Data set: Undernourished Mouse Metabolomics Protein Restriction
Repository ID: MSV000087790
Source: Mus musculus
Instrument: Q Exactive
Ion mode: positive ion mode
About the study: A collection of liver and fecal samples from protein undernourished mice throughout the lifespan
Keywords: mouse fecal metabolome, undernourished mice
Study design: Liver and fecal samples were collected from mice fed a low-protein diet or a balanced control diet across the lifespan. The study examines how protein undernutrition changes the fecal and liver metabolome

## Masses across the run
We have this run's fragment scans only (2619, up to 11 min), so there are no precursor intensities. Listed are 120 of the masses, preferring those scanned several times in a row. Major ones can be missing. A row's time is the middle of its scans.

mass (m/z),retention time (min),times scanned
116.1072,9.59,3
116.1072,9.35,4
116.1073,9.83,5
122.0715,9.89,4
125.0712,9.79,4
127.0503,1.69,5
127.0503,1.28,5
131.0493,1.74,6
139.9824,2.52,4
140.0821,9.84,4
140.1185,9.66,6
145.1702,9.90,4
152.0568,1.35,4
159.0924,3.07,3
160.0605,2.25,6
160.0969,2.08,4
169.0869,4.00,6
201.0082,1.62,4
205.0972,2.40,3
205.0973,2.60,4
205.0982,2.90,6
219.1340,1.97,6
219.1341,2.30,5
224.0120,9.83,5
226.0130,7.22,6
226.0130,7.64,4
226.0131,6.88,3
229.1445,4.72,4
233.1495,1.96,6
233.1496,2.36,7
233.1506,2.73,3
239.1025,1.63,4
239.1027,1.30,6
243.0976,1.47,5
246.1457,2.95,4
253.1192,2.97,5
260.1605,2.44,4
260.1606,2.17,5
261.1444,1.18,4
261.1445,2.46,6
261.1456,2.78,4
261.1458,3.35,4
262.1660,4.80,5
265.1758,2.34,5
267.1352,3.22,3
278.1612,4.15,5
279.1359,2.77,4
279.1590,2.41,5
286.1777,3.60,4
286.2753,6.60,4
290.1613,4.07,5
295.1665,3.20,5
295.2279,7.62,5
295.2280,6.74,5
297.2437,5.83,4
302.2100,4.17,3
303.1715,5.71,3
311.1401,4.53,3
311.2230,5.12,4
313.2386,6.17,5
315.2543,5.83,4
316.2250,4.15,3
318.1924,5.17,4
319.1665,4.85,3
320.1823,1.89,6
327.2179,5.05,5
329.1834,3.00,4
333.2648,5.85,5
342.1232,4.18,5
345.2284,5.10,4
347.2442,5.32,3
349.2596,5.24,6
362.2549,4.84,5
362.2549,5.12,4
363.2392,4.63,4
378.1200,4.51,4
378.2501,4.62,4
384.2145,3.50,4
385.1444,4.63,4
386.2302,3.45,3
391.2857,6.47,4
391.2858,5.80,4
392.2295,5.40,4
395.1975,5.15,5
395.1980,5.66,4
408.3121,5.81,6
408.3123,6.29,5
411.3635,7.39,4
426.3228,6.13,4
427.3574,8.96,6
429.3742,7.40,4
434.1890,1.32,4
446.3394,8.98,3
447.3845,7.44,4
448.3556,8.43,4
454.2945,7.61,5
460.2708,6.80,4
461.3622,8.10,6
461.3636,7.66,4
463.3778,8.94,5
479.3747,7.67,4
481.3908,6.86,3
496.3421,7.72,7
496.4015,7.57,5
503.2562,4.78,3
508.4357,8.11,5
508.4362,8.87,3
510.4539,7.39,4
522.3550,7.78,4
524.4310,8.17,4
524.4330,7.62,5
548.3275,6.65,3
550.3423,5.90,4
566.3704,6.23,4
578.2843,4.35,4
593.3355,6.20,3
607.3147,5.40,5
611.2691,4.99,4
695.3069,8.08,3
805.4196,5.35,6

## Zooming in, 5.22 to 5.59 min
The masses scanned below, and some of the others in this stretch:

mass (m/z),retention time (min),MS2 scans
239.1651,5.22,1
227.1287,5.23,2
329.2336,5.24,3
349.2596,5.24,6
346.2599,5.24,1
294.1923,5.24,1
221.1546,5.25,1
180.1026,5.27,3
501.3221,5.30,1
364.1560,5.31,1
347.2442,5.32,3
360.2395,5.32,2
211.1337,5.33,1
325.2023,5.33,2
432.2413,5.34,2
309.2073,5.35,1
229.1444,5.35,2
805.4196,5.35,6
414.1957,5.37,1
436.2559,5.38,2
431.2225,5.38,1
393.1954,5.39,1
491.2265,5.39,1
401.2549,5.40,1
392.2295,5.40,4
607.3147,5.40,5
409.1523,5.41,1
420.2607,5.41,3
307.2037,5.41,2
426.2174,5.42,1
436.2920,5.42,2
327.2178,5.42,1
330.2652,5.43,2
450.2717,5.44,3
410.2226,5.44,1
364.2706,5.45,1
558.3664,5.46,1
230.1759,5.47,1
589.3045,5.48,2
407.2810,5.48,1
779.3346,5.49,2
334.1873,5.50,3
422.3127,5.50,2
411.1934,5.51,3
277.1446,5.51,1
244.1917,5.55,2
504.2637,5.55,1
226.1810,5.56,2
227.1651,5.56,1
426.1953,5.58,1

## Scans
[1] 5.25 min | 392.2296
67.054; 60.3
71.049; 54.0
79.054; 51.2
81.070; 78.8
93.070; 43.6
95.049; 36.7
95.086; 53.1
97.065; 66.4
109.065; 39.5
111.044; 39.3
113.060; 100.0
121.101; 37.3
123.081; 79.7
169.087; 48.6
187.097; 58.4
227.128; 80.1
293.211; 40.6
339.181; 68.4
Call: Tentative composition C18H34NO8+. A better scan would help confirm this. Estimated probability 0.67.
Peak formulas, by exact mass: 339.181 C18H27O6+; 227.128 C12H19O4+; 187.097 C9H15O4+; 169.087 C9H13O3+; 123.081 C8H11O+; 121.101 C9H13+; 113.060 C6H9O2+; 111.044 C6H7O2+; 109.065 C7H9O+; 97.065 C6H9O+; 95.086 C7H11+; 95.049 C6H7O+; 93.070 C7H9+; 81.070 C6H9+; 79.054 C6H7+; 71.049 C4H7O+; 67.054 C5H7+

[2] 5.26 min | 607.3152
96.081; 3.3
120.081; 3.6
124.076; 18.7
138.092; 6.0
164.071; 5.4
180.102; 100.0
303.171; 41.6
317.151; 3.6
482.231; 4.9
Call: Likely formula C33H42N4O7 ([M+H]+, ion C33H43N4O7+). Estimated probability 0.86.
Peak formulas, by exact mass: 303.171 C17H23N2O3+; 180.102 C10H14NO2+; 164.071 C9H10NO2+; 138.092 C8H12NO+; 124.076 C7H10NO+

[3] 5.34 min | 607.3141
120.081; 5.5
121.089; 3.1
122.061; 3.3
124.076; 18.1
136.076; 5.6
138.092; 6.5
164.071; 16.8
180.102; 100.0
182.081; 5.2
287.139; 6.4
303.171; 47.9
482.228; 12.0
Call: Likely formula C33H42N4O7 ([M+H]+, ion C33H43N4O7+). Estimated probability 0.81. Class: Tetrapyrroles and derivatives.
Peak formulas, by exact mass: 482.228 C26H32N3O6+; 303.171 C17H23N2O3+; 287.139 C16H19N2O3+; 182.081 C9H12NO3+; 180.102 C10H14NO2+; 164.071 C9H10NO2+; 138.092 C8H12NO+; 136.076 C8H10NO+; 124.076 C7H10NO+; 120.081 C8H10N+

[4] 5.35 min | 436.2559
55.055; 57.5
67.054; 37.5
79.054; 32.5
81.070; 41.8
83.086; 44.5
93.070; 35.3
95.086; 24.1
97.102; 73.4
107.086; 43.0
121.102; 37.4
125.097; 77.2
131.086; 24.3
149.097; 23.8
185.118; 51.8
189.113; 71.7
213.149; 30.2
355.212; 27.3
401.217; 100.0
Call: Likely formula C20H34O9 ([M+NH4]+, ion C20H38NO9+). A better scan would help confirm this. Estimated probability 0.88.
Peak formulas, by exact mass: 401.217 C20H33O8+; 355.212 C19H31O6+; 213.149 C12H21O3+; 189.113 C9H17O4+; 185.118 C10H17O3+; 149.097 C10H13O+; 131.086 C10H11+; 125.097 C8H13O+; 121.102 C9H13+; 107.086 C8H11+; 97.102 C7H13+; 95.086 C7H11+; 93.070 C7H9+; 83.086 C6H11+; 81.070 C6H9+; 79.054 C6H7+; 67.054 C5H7+; 55.055 C4H7+

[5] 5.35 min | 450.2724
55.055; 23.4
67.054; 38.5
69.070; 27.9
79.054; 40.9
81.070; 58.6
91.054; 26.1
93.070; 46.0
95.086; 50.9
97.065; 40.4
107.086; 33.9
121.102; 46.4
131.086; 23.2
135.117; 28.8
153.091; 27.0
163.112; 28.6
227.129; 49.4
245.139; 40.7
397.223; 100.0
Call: Likely formula C21H36O9 ([M+NH4]+, ion C21H40NO9+). Estimated probability 0.89.
Peak formulas, by exact mass: 397.223 C21H33O7+; 245.139 C12H21O5+; 227.129 C12H19O4+; 163.112 C11H15O+; 153.091 C9H13O2+; 135.117 C10H15+; 131.086 C10H11+; 121.102 C9H13+; 107.086 C8H11+; 97.065 C6H9O+; 95.086 C7H11+; 93.070 C7H9+; 91.054 C7H7+; 81.070 C6H9+; 79.054 C6H7+; 69.070 C5H9+; 67.054 C5H7+; 55.055 C4H7+

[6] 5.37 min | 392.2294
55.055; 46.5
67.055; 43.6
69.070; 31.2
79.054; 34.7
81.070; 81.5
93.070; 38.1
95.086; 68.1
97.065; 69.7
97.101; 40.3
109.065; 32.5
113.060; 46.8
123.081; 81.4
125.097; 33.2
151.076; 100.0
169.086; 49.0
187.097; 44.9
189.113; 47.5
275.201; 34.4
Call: Likely formula C18H30O8 ([M+NH4]+, ion C18H34NO8+). Estimated probability 0.88.
Candidates for C18H30O8 [M+NH4]+, with the chance of each: 0.15 9-(8-carboxyoctanoylperoxy)-9-oxononanoic acid, O=C(O)CCCCCCCC(=O)OOC(=O)CCCCCCCC(=O)O; 0.85 not listed
Peak formulas, by exact mass: 189.113 C9H17O4+; 187.097 C9H15O4+; 169.086 C9H13O3+; 151.076 C9H11O2+; 125.097 C8H13O+; 123.081 C8H11O+; 113.060 C6H9O2+; 109.065 C7H9O+; 97.101 C7H13+; 97.065 C6H9O+; 95.086 C7H11+; 93.070 C7H9+; 81.070 C6H9+; 79.054 C6H7+; 69.070 C5H9+; 67.055 C5H7+; 55.055 C4H7+

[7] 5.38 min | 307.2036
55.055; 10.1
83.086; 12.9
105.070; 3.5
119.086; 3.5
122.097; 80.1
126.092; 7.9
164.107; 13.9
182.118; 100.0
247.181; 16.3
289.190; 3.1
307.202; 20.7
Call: Tentative composition C17H27N2O3+. Estimated probability 0.51.
Peak formulas, by exact mass: 307.202 C17H27N2O3+ (precursor); 247.181 C15H23N2O+; 182.118 C10H16NO2+; 164.107 C10H14NO+; 126.092 C7H12NO+; 122.097 C8H12N+; 83.086 C6H11+; 55.055 C4H7+

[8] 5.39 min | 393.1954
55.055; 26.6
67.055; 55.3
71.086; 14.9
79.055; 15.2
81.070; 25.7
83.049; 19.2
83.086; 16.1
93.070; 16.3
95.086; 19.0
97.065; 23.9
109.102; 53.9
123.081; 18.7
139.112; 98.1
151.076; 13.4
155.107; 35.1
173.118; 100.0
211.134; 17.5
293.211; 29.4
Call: Tentative composition C21H29O7+. A better scan would help confirm this. Estimated probability 0.61.
Peak formulas, by exact mass: 293.211 C18H29O3+; 211.134 C12H19O3+; 173.118 C9H17O3+; 155.107 C9H15O2+; 151.076 C9H11O2+; 139.112 C9H15O+; 123.081 C8H11O+; 109.102 C8H13+; 97.065 C6H9O+; 95.086 C7H11+; 93.070 C7H9+; 83.086 C6H11+; 83.049 C5H7O+; 81.070 C6H9+; 79.055 C6H7+; 71.086 C5H11+; 67.055 C5H7+; 55.055 C4H7+

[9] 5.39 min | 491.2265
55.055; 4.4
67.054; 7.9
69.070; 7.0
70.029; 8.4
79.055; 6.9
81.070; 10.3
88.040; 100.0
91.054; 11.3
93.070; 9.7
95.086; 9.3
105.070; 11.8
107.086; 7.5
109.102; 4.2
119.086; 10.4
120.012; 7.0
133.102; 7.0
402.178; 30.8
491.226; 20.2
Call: Likely formula C22H38N2O6S2 ([M+H]+, ion C22H39N2O6S2+). Estimated probability 0.74.
Peak formulas, by exact mass: 491.226 C22H39N2O6S2+ (precursor); 402.178 C19H32NO4S2+; 133.102 C10H13+; 120.012 C3H6NO2S+; 119.086 C9H11+; 109.102 C8H13+; 107.086 C8H11+; 105.070 C8H9+; 95.086 C7H11+; 93.070 C7H9+; 91.054 C7H7+; 88.040 C3H6NO2+; 81.070 C6H9+; 79.055 C6H7+; 70.029 C3H4NO+; 69.070 C5H9+; 67.054 C5H7+; 55.055 C4H7+

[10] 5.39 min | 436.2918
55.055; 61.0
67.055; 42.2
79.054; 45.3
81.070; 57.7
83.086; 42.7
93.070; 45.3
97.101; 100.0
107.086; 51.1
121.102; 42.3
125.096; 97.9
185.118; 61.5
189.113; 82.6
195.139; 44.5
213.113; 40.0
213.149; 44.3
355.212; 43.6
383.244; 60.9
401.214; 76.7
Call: Likely formula C21H38O8 ([M+NH4]+, ion C21H42NO8+). Estimated probability 0.88. Class: Fatty Acyls.
Peak formulas, by exact mass: 383.244 C21H35O6+; 355.212 C19H31O6+; 213.149 C12H21O3+; 213.113 C11H17O4+; 195.139 C12H19O2+; 189.113 C9H17O4+; 185.118 C10H17O3+; 125.096 C8H13O+; 121.102 C9H13+; 107.086 C8H11+; 97.101 C7H13+; 93.070 C7H9+; 83.086 C6H11+; 81.070 C6H9+; 79.054 C6H7+; 67.055 C5H7+; 55.055 C4H7+

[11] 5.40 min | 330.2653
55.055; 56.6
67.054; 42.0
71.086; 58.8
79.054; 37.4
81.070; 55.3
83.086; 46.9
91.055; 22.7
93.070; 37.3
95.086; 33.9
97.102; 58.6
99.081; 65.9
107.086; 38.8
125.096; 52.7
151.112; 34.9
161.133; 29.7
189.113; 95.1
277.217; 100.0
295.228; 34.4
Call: Likely formula C18H32O4 ([M+NH4]+, ion C18H36NO4+). A better scan would help confirm this. Estimated probability 0.86.
Peak formulas, by exact mass: 295.228 C18H31O3+; 277.217 C18H29O2+; 189.113 C9H17O4+; 161.133 C12H17+; 151.112 C10H15O+; 125.096 C8H13O+; 107.086 C8H11+; 99.081 C6H11O+; 97.102 C7H13+; 95.086 C7H11+; 93.070 C7H9+; 91.055 C7H7+; 83.086 C6H11+; 81.070 C6H9+; 79.054 C6H7+; 71.086 C5H11+; 67.054 C5H7+; 55.055 C4H7+

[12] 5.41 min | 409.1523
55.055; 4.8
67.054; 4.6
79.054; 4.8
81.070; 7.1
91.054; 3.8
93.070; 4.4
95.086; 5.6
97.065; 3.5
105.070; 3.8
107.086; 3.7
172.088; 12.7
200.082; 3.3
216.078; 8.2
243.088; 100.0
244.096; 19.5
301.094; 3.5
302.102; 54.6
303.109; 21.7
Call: Low-mass fragments fit 95.086 C7H11+, 81.070 C6H9+. Tentative formulas, best first: C20H25O9+, score 0.37. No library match.

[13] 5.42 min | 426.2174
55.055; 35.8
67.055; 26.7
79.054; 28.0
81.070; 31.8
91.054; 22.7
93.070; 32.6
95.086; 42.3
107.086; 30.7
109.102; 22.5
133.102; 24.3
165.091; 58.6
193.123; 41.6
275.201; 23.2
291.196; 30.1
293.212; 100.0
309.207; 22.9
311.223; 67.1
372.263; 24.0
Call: Low-mass fragments fit 133.102 C10H13+, 109.102 C8H13+, 107.086 C8H11+, 93.070 C7H9+, 81.070 C6H9+, 67.055 C5H7+, 55.055 C4H7+. Formula: undetermined. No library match.

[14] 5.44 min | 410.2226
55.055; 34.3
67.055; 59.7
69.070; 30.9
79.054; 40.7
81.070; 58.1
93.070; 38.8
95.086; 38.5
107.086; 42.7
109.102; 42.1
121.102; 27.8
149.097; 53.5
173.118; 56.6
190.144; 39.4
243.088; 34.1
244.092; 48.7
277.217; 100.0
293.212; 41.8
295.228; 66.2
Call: Composition C18H36NO7S+; not identified further. Estimated probability 0.90.
Peak formulas, by exact mass: 190.144 C9H20NO3+; 173.118 C9H17O3+; 149.097 C10H13O+; 121.102 C9H13+; 109.102 C8H13+; 107.086 C8H11+; 95.086 C7H11+; 93.070 C7H9+; 81.070 C6H9+; 79.054 C6H7+; 69.070 C5H9+; 67.055 C5H7+; 55.055 C4H7+

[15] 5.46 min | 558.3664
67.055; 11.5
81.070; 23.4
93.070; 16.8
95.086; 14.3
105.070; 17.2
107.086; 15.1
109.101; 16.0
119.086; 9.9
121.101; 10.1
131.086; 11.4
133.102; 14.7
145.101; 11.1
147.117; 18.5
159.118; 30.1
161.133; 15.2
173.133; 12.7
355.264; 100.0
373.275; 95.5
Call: Low-mass fragments fit 159.118 C12H15+, 133.102 C10H13+, 131.086 C10H11+, 121.101 C9H13+, 119.086 C9H11+, 109.101 C8H13+, 107.086 C8H11+, 105.070 C8H9+, 95.086 C7H11+, 93.070 C7H9+, 81.070 C6H9+, 67.055 C5H7+. Formula: undetermined. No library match.

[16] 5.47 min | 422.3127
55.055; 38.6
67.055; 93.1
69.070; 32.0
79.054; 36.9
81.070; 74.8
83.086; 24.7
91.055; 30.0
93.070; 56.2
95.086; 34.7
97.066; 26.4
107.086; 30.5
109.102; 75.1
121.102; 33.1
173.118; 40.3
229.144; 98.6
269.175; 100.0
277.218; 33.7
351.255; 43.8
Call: Composition C21H44NO7+; not identified further. Estimated probability 0.97. Class: Fatty Acyls.
Peak formulas, by exact mass: 351.255 C21H35O4+; 277.218 C18H29O2+; 229.144 C12H21O4+; 173.118 C9H17O3+; 121.102 C9H13+; 109.102 C8H13+; 107.086 C8H11+; 97.066 C6H9O+; 95.086 C7H11+; 93.070 C7H9+; 91.055 C7H7+; 83.086 C6H11+; 81.070 C6H9+; 79.054 C6H7+; 69.070 C5H9+; 67.055 C5H7+; 55.055 C4H7+

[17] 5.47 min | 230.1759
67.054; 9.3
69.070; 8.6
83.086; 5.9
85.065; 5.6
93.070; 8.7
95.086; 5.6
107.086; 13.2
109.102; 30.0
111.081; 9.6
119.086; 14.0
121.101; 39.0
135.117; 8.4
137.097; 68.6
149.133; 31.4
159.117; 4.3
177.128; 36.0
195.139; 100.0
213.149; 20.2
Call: Likely formula C12H20O3 ([M+NH4]+, ion C12H24NO3+). A better scan would help confirm this. Estimated probability 0.85.
Peak formulas, by exact mass: 213.149 C12H21O3+; 195.139 C12H19O2+; 177.128 C12H17O+; 159.117 C12H15+; 149.133 C11H17+; 137.097 C9H13O+; 135.117 C10H15+; 121.101 C9H13+; 119.086 C9H11+; 111.081 C7H11O+; 109.102 C8H13+; 107.086 C8H11+; 95.086 C7H11+; 93.070 C7H9+; 85.065 C5H9O+; 83.086 C6H11+; 69.070 C5H9+; 67.054 C5H7+

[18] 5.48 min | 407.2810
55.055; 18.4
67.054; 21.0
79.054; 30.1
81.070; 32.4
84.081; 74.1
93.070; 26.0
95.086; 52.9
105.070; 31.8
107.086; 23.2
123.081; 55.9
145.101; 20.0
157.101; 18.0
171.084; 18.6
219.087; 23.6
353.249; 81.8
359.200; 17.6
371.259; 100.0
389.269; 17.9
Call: Neutral losses: H2O to 389.269, 2 H2O to 371.259, 3 H2O to 353.249. Low-mass fragments fit 107.086 C8H11+, 105.070 C8H9+, 95.086 C7H11+, 84.081 C5H10N+, 81.070 C6H9+, 79.054 C6H7+, 67.054 C5H7+, 55.055 C4H7+. Formula: undetermined. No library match.

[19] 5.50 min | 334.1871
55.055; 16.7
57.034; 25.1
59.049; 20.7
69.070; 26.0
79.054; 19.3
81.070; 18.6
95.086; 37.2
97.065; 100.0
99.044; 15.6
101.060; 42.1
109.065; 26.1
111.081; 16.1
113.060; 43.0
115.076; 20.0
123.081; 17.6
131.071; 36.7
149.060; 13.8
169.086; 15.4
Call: Tentative formulas, best first: C15H28NO7+, score 0.60. If C15H28NO7+: fragment formulas: 169.086 C9H13O3+, 149.060 C9H9O2+, 131.071 C6H11O3+, 123.081 C8H11O+, 115.076 C6H11O2+, 113.060 C6H9O2+, 111.081 C7H11O+, 109.065 C7H9O+, 101.060 C5H9O2+, 99.044 C5H7O2+, 97.065 C6H9O+, 95.086 C7H11+, 81.070 C6H9+, 79.054 C6H7+, 69.070 C5H9+, 59.049 C3H7O+, 57.034 C3H5O+, 55.055 C4H7+. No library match. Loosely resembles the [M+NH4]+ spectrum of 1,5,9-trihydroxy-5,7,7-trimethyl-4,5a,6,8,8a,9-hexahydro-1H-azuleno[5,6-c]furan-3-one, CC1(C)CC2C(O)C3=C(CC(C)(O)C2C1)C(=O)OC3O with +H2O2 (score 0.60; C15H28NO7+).

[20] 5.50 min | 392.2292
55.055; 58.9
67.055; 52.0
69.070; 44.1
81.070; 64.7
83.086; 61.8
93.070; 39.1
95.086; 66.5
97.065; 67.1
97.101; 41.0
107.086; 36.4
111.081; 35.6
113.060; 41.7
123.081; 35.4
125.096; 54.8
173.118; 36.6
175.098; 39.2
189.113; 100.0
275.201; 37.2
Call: [M+NH4]+ of C18H30O8; best candidate, uncertain: 9-(8-carboxyoctanoylperoxy)-9-oxononanoic acid, O=C(O)CCCCCCCC(=O)OOC(=O)CCCCCCCC(=O)O. Estimated probability 0.56.
Candidates for C18H30O8 [M+NH4]+, with the chance of each: 0.56 9-(8-carboxyoctanoylperoxy)-9-oxononanoic acid, O=C(O)CCCCCCCC(=O)OOC(=O)CCCCCCCC(=O)O; 0.44 not listed
Peak formulas, by exact mass: 189.113 C9H17O4+; 175.098 C8H15O4+; 173.118 C9H17O3+; 125.096 C8H13O+; 123.081 C8H11O+; 113.060 C6H9O2+; 111.081 C7H11O+; 107.086 C8H11+; 97.101 C7H13+; 97.065 C6H9O+; 95.086 C7H11+; 93.070 C7H9+; 83.086 C6H11+; 81.070 C6H9+; 69.070 C5H9+; 67.055 C5H7+; 55.055 C4H7+

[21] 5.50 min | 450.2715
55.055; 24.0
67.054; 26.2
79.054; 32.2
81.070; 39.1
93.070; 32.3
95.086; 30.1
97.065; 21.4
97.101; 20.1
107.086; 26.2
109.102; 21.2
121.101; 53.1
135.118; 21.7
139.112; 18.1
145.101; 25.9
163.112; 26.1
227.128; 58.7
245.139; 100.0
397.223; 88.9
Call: Likely formula C21H36O9 ([M+NH4]+, ion C21H40NO9+). A better scan would help confirm this. Estimated probability 0.83.
Peak formulas, by exact mass: 397.223 C21H33O7+; 245.139 C12H21O5+; 227.128 C12H19O4+; 163.112 C11H15O+; 145.101 C11H13+; 139.112 C9H15O+; 135.118 C10H15+; 121.101 C9H13+; 109.102 C8H13+; 107.086 C8H11+; 97.101 C7H13+; 97.065 C6H9O+; 95.086 C7H11+; 93.070 C7H9+; 81.070 C6H9+; 79.054 C6H7+; 67.054 C5H7+; 55.055 C4H7+

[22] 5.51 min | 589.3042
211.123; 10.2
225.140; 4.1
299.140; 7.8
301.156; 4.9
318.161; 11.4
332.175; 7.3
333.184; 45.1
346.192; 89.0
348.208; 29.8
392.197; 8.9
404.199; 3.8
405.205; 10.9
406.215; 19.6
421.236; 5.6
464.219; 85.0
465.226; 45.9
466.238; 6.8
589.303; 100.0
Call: Likely formula C33H40N4O6 ([M+H]+, ion C33H41N4O6+). Estimated probability 0.85. Class: Tetrapyrroles and derivatives.
Candidates for C33H40N4O6 [M+H]+, with the chance of each: 0.10 CC=C1C(=CC2=NC(=Cc3[nH]c(CC4NC(=O)C(CC)=C4C)c(C)c3CCC(=O)O)C(CCC(=O)O)=C2C)NC(=O)C1C (in silico); 0.90 not listed
Peak formulas, by exact mass: 589.303 C33H41N4O6+ (precursor); 465.226 C28H33O6+; 404.199 C24H26N3O3+; 392.197 C23H26N3O3+; 348.208 C22H26N3O+; 346.192 C22H24N3O+; 332.175 C21H22N3O+; 318.161 C20H20N3O+; 301.156 C17H21N2O3+; 299.140 C17H19N2O3+; 225.140 C15H17N2+; 211.123 C14H15N2+

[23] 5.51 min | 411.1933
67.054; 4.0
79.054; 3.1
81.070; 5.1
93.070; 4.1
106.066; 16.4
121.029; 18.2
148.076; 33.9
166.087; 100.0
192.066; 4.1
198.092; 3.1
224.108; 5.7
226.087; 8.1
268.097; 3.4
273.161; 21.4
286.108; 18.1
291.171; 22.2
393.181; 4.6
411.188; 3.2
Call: Likely formula C23H26N2O5 ([M+H]+, ion C23H27N2O5+). Estimated probability 0.84. Class: Benzene and substituted derivatives.
Peak formulas, by exact mass: 411.188 C23H27N2O5+ (precursor); 393.181 C23H25N2O4+; 291.171 C16H23N2O3+; 286.108 C16H16NO4+; 273.161 C16H21N2O2+; 226.087 C14H12NO2+; 224.108 C15H14NO+; 192.066 C10H10NO3+; 166.087 C9H12NO2+; 148.076 C9H10NO+; 121.029 C7H5O2+; 106.066 C7H8N+; 93.070 C7H9+; 81.070 C6H9+

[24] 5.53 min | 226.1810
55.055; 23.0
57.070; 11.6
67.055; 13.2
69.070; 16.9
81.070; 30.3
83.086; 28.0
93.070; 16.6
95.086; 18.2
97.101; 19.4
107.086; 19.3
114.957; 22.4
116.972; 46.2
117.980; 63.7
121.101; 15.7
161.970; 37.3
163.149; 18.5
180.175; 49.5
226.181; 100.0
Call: Tentative composition C13H24NO2+. Estimated probability 0.81.
Candidates for C13H25NO3 [M+H-H2O]+, with the chance of each: 0.11 13-amino-13-oxotridecanoic acid, NC(=O)CCCCCCCCCCCC(=O)O (in silico); 0.89 not listed
Peak formulas, by exact mass: 226.181 C13H24NO2+ (precursor); 180.175 C12H22N+; 163.149 C12H19+; 121.101 C9H13+; 107.086 C8H11+; 97.101 C7H13+; 95.086 C7H11+; 93.070 C7H9+; 83.086 C6H11+; 81.070 C6H9+; 69.070 C5H9+; 67.055 C5H7+; 57.070 C4H9+; 55.055 C4H7+

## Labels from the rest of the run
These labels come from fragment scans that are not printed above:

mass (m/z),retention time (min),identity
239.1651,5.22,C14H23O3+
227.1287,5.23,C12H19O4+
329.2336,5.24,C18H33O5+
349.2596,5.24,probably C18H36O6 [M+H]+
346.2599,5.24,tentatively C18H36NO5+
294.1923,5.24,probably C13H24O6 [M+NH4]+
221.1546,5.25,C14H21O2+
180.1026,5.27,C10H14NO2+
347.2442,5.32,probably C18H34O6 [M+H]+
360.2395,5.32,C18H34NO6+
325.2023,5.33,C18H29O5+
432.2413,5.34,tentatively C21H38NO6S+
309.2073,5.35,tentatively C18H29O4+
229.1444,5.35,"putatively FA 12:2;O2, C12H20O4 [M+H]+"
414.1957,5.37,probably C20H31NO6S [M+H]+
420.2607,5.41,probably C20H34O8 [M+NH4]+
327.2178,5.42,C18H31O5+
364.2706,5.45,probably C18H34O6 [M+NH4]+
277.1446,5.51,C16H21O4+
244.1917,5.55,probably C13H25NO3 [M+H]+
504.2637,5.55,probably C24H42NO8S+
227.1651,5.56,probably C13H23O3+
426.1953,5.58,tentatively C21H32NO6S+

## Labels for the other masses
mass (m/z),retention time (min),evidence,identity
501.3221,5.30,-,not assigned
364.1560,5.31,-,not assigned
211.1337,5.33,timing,probably [M+H-H2O]+ of the molecule that gives 229.1444 (putatively FA 12:2;O2)
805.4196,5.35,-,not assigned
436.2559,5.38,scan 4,probably C20H34O9 [M+NH4]+
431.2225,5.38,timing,probably [M+NH4]+ of the molecule that gives 414.1957 (C20H31NO6S)
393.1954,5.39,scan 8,tentatively C21H29O7+
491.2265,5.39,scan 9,probably C22H38N2O6S2 [M+H]+
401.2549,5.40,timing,probably [M+H-H2O]+ of the molecule that gives 436.2920 (C21H38O8)
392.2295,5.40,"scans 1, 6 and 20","tentatively 9-(8-carboxyoctanoylperoxy)-9-oxononanoic acid, C18H30O8 [M+NH4]+"
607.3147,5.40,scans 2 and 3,probably C33H42N4O7 [M+H]+
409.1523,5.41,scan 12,not assigned
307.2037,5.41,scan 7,tentatively C17H27N2O3+
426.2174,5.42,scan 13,not assigned
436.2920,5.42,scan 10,probably C21H38O8 [M+NH4]+
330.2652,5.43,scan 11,probably C18H32O4 [M+NH4]+
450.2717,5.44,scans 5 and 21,probably C21H36O9 [M+NH4]+
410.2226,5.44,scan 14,C18H36NO7S+
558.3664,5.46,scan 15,not assigned
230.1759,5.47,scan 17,probably C12H20O3 [M+NH4]+
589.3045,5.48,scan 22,probably C33H40N4O6 [M+H]+
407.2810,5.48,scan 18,not assigned
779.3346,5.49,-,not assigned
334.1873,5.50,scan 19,not assigned
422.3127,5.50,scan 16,C21H44NO7+
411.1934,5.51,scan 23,probably C23H26N2O5 [M+H]+
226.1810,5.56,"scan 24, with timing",probably [M+H-H2O]+ of the molecule that gives 244.1917 (C13H25NO3)

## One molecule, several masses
- At 5.35 min, 2 masses probably come from one molecule, putatively FA 12:2;O2 (C12H20O4): 229.1444 [M+H]+ and 211.1337 [M+H-H2O]+.
- At 5.37 min, 2 masses probably come from one molecule, C20H31NO6S: 414.1957 [M+H]+ and 431.2225 [M+NH4]+.
- At 5.42 min, 2 masses probably come from one molecule, C21H38O8: 436.2920 [M+NH4]+ and 401.2549 [M+H-H2O]+.
- At 5.55 min, 2 masses probably come from one molecule, C13H25NO3: 244.1917 [M+H]+ and 226.1810 [M+H-H2O]+.